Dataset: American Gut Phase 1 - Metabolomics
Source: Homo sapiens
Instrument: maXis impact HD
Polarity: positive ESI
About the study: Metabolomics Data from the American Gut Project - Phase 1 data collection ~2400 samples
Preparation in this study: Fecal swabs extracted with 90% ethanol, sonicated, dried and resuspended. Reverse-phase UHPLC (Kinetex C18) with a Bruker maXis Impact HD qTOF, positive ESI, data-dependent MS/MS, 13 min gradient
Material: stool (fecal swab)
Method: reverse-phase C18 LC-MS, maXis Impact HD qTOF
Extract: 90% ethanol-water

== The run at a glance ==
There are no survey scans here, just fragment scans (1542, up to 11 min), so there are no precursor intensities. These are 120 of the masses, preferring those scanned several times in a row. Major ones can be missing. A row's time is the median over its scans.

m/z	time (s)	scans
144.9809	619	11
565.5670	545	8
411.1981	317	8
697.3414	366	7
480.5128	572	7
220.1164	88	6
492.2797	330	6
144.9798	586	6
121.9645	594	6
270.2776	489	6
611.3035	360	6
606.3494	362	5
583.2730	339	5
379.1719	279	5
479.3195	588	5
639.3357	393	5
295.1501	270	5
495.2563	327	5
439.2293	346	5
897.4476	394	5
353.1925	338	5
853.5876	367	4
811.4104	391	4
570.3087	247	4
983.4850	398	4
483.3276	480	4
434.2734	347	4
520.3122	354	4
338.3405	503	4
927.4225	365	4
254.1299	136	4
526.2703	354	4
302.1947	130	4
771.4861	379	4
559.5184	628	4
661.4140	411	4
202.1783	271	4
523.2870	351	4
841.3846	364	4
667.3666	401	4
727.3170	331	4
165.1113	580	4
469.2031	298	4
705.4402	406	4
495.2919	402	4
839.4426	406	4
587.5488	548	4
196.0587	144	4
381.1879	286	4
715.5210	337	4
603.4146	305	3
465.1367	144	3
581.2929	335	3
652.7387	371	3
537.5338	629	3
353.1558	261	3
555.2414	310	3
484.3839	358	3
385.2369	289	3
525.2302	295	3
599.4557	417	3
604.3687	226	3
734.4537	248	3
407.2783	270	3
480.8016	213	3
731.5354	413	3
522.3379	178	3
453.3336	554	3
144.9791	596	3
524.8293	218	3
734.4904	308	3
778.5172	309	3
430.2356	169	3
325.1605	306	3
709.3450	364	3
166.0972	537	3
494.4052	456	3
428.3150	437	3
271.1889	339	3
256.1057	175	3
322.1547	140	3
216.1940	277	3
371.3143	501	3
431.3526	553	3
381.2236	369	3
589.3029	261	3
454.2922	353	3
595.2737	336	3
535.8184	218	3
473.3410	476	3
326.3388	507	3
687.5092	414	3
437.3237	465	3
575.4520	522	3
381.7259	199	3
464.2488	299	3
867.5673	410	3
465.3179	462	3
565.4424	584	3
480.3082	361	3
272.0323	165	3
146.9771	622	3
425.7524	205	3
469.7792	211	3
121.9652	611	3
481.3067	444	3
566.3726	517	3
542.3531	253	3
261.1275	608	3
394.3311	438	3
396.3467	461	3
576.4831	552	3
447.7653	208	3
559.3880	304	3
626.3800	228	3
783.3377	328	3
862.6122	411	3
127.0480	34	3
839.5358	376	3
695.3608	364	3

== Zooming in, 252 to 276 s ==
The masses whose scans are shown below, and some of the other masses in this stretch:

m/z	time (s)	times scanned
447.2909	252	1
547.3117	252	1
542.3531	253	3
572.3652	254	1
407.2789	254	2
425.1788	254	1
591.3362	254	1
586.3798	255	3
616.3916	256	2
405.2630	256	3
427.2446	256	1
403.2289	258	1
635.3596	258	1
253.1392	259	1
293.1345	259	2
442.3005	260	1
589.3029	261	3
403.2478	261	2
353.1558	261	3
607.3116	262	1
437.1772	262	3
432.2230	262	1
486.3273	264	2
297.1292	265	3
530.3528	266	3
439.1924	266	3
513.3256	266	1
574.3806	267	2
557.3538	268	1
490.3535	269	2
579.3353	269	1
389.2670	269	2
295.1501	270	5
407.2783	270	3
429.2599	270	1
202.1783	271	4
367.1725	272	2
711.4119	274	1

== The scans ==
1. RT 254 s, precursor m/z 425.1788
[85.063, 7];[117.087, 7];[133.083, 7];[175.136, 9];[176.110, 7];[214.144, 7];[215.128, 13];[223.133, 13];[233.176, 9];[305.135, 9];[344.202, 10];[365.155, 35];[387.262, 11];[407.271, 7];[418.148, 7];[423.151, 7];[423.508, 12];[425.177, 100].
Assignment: Best ion formula, uncertain: C19H30NaO9+. This scan alone may not settle the call.

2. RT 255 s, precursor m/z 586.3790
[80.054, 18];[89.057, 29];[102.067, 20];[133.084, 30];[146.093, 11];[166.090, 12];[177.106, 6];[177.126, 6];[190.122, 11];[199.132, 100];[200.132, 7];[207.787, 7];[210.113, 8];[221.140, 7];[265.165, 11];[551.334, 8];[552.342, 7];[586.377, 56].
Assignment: Likely formula C27H52O12 ([M+NH4]+, ion C27H56NO12+). This scan alone may not settle the call. Confidence 0.70.
Assigned peaks:
- 190.122 C12H16NO+
- 199.132 C11H19O3+
- 210.113 C11H16NO3+
- 265.165 C12H25O6+
- 586.377 precursor

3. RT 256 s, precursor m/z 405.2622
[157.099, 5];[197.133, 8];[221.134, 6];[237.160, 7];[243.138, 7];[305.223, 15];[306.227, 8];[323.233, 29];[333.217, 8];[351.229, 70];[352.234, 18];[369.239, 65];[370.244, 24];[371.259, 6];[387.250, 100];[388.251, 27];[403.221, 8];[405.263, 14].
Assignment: Ion formula C24H37O5+; adduct and structure open. This scan alone may not settle the call.

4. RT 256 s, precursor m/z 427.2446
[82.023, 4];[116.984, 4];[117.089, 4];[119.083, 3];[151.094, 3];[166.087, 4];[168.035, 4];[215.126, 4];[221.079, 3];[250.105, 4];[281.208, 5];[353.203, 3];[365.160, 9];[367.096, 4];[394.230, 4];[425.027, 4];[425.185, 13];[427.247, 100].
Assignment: Best ion formula, uncertain: C24H36NaO5+. This scan alone may not settle the call.

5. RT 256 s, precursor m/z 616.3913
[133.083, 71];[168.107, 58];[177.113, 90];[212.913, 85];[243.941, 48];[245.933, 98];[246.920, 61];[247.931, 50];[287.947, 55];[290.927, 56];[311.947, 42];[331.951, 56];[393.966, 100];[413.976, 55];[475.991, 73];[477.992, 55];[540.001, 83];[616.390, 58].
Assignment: Best ion formula, uncertain: C28H58NO13+. This scan alone may not settle the call. Much of the strong signal is not assigned to this ion.

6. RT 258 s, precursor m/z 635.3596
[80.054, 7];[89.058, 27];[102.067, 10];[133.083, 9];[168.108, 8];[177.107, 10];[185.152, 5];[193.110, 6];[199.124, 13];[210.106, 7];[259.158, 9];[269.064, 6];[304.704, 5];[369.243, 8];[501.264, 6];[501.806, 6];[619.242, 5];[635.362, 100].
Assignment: Best ion formula, uncertain: C29H56NaO13+. This ion alone may not settle the call.

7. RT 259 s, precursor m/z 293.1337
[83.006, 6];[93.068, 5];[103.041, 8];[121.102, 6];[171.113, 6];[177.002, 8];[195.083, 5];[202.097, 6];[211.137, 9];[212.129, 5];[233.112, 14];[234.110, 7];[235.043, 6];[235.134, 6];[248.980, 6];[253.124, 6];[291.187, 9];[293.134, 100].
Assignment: Best ion formula, uncertain: C14H22NaO5+. This scan alone may not settle the call.

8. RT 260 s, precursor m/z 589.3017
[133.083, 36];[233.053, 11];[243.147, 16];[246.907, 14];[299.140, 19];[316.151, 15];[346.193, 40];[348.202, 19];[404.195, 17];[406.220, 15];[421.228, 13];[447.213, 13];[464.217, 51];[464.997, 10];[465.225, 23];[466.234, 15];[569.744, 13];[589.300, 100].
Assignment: Likely formula C33H40N4O6 ([M+H]+, ion C33H41N4O6+). This scan alone may not settle the call. Confidence 0.75.
Possible structures for C33H40N4O6 [M+H]+ (probability):
- C=CC1=C(C)C(CC2=NC(=Cc3[nH]c(CC4NC(=O)C(C)=C4CC)c(C)c3CCC(=O)O)C(CCC(=O)O)=C2C)NC1=O (0.28)
- CCC1=C(C)C(C=c2[nH]c(=Cc3[nH]c(CC4NC(=O)C(C)=C4CC)c(C)c3CCC(=O)O)c(CCC(=O)O)c2C)=NC1=O (0.03)
- C=CC1=C(C)C(Cc2[nH]c(C=c3[nH]c(C=C4NC(=O)C(C)C4CC)c(C)c3=CCC(=O)O)c(CCC(=O)O)c2C)NC1=O (0.03)
- none of these (0.66)
Assigned peaks:
- 233.053 C6H9N4O6+
- 243.147 C15H19N2O+
- 299.140 C17H19N2O3+
- 316.151 C13H22N3O6+
- 404.195 C24H26N3O3+
- 406.220 C22H32NO6+
- 421.228 C29H29N2O+
- 447.213 C28H31O5+
- 464.217 C26H30N3O5+
- 465.225 C28H33O6+
- 589.300 precursor

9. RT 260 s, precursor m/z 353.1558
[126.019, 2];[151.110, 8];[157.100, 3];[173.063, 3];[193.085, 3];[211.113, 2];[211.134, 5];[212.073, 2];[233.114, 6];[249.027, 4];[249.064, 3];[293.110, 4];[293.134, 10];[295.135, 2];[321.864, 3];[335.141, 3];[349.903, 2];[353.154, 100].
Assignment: Best ion formula, uncertain: C16H26NaO7+.

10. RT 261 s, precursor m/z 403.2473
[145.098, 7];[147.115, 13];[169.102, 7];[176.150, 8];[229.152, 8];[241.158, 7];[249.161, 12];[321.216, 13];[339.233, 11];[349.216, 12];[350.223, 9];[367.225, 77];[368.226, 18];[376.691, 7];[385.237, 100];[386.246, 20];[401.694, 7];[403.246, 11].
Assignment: Tentatively Dehydrocholic acid, CC(CCC(=O)O)C1CCC2C3C(=O)CC4CC(=O)CCC4(C)C3CC(=O)C12C or a related isomer (C24H34O5, [M+H]+). Confidence 0.69.
Possible structures for C24H34O5 [M+H]+ (probability):
- Dehydrocholic acid, CC(CCC(=O)O)C1CCC2C3C(=O)CC4CC(=O)CCC4(C)C3CC(=O)C12C (0.28)
- CC(CCC(=O)O)C1CCC2C3CC(=O)C4CC(=O)CCC4(C)C3CC(=O)C12C (0.11)
- none of these (0.61)
Assigned peaks:
- 169.102 C13H13+
- 241.158 C17H21O+
- 339.233 C23H31O2+ (CH2O2 + H2O lost)
- 349.216 C24H29O2+ (3 H2O lost)
- 367.225 C24H31O3+ (2 H2O lost)
- 385.237 C24H33O4+ (H2O lost)
- 386.246 C24H34O4+•
- 403.246 precursor

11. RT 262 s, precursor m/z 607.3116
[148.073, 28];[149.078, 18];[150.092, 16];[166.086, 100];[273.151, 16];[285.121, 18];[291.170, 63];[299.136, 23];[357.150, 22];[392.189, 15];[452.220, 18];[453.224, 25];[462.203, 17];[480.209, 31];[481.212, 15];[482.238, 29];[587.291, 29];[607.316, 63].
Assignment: Likely formula C33H42N4O7 ([M+H]+, ion C33H43N4O7+). Confidence 0.79. Class: Tetrapyrroles and derivatives. This scan alone may not settle the call.
Assigned peaks:
- 166.086 C9H12NO2+
- 273.151 C20H19N+•
- 285.121 C13H19NO6+•
- 291.170 C16H23N2O3+
- 357.150 C24H21O3+
- 453.224 C27H33O6+
- 482.238 C27H34N2O6+•
- 607.316 precursor

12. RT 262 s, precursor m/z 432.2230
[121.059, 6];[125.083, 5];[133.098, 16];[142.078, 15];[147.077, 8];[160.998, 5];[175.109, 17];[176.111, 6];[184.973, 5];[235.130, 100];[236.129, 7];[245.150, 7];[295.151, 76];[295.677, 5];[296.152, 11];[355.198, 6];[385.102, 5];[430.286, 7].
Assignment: Best ion formula, uncertain: C20H34NO9+. This scan alone may not settle the call. Much of the strong signal is not assigned to this ion.

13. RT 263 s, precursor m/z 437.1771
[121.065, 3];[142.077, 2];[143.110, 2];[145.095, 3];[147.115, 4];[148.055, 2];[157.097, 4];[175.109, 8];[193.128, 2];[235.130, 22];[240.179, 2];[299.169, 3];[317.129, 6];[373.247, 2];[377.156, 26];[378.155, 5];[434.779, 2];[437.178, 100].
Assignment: Best ion formula, uncertain: C20H30NaO9+. Confidence 0.70.
Assigned peaks:
- 121.065 C8H9O+
- 175.109 C10H16NaO+
- 235.130 C12H20NaO3+
- 299.169 C12H27O8+
- 377.156 C18H26NaO7+ (C2H4O2 lost)
- 437.178 precursor

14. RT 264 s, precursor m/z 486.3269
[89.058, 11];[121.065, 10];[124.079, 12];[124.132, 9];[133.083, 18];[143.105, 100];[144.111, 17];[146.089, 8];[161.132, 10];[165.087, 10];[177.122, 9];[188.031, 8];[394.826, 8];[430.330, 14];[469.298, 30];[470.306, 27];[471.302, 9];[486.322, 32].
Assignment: Ion formula C22H48NO10+; adduct and structure open. This scan alone may not settle the call. Much of the strong signal is not assigned to this ion.

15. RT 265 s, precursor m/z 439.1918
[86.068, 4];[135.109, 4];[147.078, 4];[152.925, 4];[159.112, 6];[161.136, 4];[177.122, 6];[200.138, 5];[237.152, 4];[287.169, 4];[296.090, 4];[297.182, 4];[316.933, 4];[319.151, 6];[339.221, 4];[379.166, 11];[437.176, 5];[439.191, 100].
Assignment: Best ion formula, uncertain: C20H32NaO9+. This scan alone may not settle the call.

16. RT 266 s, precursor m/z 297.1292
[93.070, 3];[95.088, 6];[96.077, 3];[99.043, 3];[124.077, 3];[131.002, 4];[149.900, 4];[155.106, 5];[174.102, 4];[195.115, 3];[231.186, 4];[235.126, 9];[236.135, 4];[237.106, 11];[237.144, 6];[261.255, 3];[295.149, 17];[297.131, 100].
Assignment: Ion formula C13H22NaO6+; adduct and structure open. This scan alone may not settle the call.

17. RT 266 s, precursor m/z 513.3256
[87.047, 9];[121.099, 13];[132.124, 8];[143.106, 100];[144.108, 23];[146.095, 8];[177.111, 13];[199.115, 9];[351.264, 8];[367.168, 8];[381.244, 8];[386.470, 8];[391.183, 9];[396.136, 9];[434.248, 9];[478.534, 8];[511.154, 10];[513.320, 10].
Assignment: Best ion formula, uncertain: C24H49O11+. Confidence 0.52.
Assigned peaks:
- 143.106 C8H15O2+
- 177.111 C8H17O4+
- 513.320 precursor

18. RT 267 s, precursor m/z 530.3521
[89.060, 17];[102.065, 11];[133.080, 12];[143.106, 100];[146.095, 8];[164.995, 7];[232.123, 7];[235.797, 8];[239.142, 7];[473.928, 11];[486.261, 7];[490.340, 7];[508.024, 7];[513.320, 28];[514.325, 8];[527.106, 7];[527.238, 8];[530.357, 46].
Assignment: [M+NH4]+ of C24H48O11; best candidate, uncertain: CCCCCC(=O)OCCOCCOCCOCCOCCOCCOCCOCCOCCO. This scan alone may not settle the call. Confidence 0.67.
Possible structures for C24H48O11 [M+NH4]+ (probability):
- CCCCCC(=O)OCCOCCOCCOCCOCCOCCOCCOCCOCCO (0.67)
- none of these (0.33)
Assigned peaks:
- 89.060 C4H9O2+
- 143.106 C8H15O2+
- 239.142 C17H19O+
- 530.357 precursor

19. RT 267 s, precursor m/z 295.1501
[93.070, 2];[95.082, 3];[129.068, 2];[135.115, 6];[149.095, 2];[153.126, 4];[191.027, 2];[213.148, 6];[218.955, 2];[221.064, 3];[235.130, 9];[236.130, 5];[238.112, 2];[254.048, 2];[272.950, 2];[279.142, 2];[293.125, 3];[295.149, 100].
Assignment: Best ion formula, uncertain: C14H24NaO5+. This scan alone may not settle the call.

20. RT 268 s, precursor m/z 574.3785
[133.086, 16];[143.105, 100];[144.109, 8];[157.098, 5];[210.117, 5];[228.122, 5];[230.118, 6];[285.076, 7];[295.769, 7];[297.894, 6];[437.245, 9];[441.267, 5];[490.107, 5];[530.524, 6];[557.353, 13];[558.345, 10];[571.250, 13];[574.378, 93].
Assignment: Best ion formula, uncertain: C26H56NO12+.

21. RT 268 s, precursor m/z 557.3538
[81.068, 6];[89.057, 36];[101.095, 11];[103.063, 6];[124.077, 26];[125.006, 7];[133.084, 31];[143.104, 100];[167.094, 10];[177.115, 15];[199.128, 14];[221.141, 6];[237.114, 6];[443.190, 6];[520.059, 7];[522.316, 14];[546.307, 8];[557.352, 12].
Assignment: Ion formula C26H53O12+; adduct and structure open. Much of the strong signal is not assigned to this ion.

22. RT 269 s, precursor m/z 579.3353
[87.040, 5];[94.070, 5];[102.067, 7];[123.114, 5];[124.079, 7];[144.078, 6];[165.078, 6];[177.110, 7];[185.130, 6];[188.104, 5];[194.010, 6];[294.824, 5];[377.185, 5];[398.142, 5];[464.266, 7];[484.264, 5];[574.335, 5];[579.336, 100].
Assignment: Best ion formula, uncertain: C26H52NaO12+. This ion alone may not settle the call.

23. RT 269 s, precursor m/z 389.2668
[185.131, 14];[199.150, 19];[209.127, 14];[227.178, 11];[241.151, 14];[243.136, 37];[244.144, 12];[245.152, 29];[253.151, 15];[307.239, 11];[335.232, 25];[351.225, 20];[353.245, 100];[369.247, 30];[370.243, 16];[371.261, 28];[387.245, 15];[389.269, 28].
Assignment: Best ion formula, uncertain: C24H37O4+.

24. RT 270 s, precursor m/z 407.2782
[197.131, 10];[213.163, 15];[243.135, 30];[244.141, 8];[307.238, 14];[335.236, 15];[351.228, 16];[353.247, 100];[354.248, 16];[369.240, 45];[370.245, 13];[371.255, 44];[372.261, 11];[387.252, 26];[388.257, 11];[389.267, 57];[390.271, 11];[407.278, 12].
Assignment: Ion formula C24H39O5+; adduct and structure open. This scan alone may not settle the call.

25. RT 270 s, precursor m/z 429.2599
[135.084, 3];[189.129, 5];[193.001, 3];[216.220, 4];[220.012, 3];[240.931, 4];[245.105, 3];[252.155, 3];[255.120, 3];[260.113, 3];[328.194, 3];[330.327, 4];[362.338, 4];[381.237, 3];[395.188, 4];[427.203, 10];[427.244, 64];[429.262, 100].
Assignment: Ion formula C24H38NaO5+; adduct and structure open. This scan alone may not settle the call.

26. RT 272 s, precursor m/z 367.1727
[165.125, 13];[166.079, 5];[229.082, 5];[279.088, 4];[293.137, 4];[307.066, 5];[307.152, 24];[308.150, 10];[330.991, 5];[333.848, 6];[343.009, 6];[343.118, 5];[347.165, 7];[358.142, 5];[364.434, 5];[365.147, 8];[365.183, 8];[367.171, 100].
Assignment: Best ion formula, uncertain: C17H28NaO7+.

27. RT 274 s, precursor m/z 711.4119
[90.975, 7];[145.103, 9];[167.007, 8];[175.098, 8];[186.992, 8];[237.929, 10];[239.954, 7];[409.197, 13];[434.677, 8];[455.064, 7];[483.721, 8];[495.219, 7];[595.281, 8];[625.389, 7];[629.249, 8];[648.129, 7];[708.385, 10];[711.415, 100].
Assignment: Best ion formula, uncertain: C32H64NaO15+. This ion alone may not settle the call.

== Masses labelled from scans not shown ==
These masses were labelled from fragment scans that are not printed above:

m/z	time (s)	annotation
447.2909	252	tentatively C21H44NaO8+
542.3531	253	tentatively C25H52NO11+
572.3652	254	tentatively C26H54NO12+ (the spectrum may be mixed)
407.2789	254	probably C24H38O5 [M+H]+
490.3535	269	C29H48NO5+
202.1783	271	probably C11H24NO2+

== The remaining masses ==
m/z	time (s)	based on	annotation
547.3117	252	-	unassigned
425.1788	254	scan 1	tentatively C19H30NaO9+
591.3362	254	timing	probably [M+Na]+ of the molecule that gives 586.3798 (C27H52O12)
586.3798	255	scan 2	probably C27H52O12 [M+NH4]+
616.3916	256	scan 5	tentatively C28H58NO13+ (the spectrum may be mixed)
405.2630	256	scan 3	probably C24H37O5+
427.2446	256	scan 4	tentatively C24H36NaO5+
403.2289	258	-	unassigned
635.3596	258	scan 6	tentatively C29H56NaO13+
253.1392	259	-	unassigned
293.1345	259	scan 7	tentatively C14H22NaO5+
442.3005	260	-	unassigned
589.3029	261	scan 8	probably C33H40N4O6 [M+H]+
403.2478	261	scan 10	tentatively Dehydrocholic acid or an isomer, C24H34O5 [M+H]+
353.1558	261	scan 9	tentatively C16H26NaO7+
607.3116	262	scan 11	probably C33H42N4O7 [M+H]+
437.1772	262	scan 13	tentatively C20H30NaO9+
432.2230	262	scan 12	tentatively C20H34NO9+ (the spectrum may be mixed)
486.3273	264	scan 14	probably C22H48NO10+ (the spectrum may be mixed)
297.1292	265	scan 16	probably C13H22NaO6+
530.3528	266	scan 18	tentatively CCCCCC(=O)OCCOCCOCCOCCOCCOCCOCCOCCOCCO, C24H48O11 [M+NH4]+, usually a lab contaminant
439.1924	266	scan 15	tentatively C20H32NaO9+
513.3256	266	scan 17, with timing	probably [M+H]+ of the molecule that gives 530.3528 (tentatively CCCCCC(=O)OCCOCCOCCOCCOCCOCCOCCOCCOCCO), usually a lab contaminant
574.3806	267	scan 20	tentatively C26H56NO12+
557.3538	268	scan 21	probably C26H53O12+ (the spectrum may be mixed)
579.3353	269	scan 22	tentatively C26H52NaO12+
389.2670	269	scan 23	tentatively C24H37O4+
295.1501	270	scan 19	tentatively C14H24NaO5+
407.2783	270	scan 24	probably C24H39O5+
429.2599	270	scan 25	probably C24H38NaO5+
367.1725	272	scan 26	tentatively C17H28NaO7+
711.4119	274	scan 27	tentatively C32H64NaO15+

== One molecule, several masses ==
- At 255 s, 2 masses probably come from one molecule, C27H52O12: 586.3798 [M+NH4]+ and 591.3362 [M+Na]+.
- At 266 s, 2 masses probably come from one molecule, tentatively CCCCCC(=O)OCCOCCOCCOCCOCCOCCOCCOCCOCCO (C24H48O11), usually a lab contaminant: 530.3528 [M+NH4]+ and 513.3256 [M+H]+.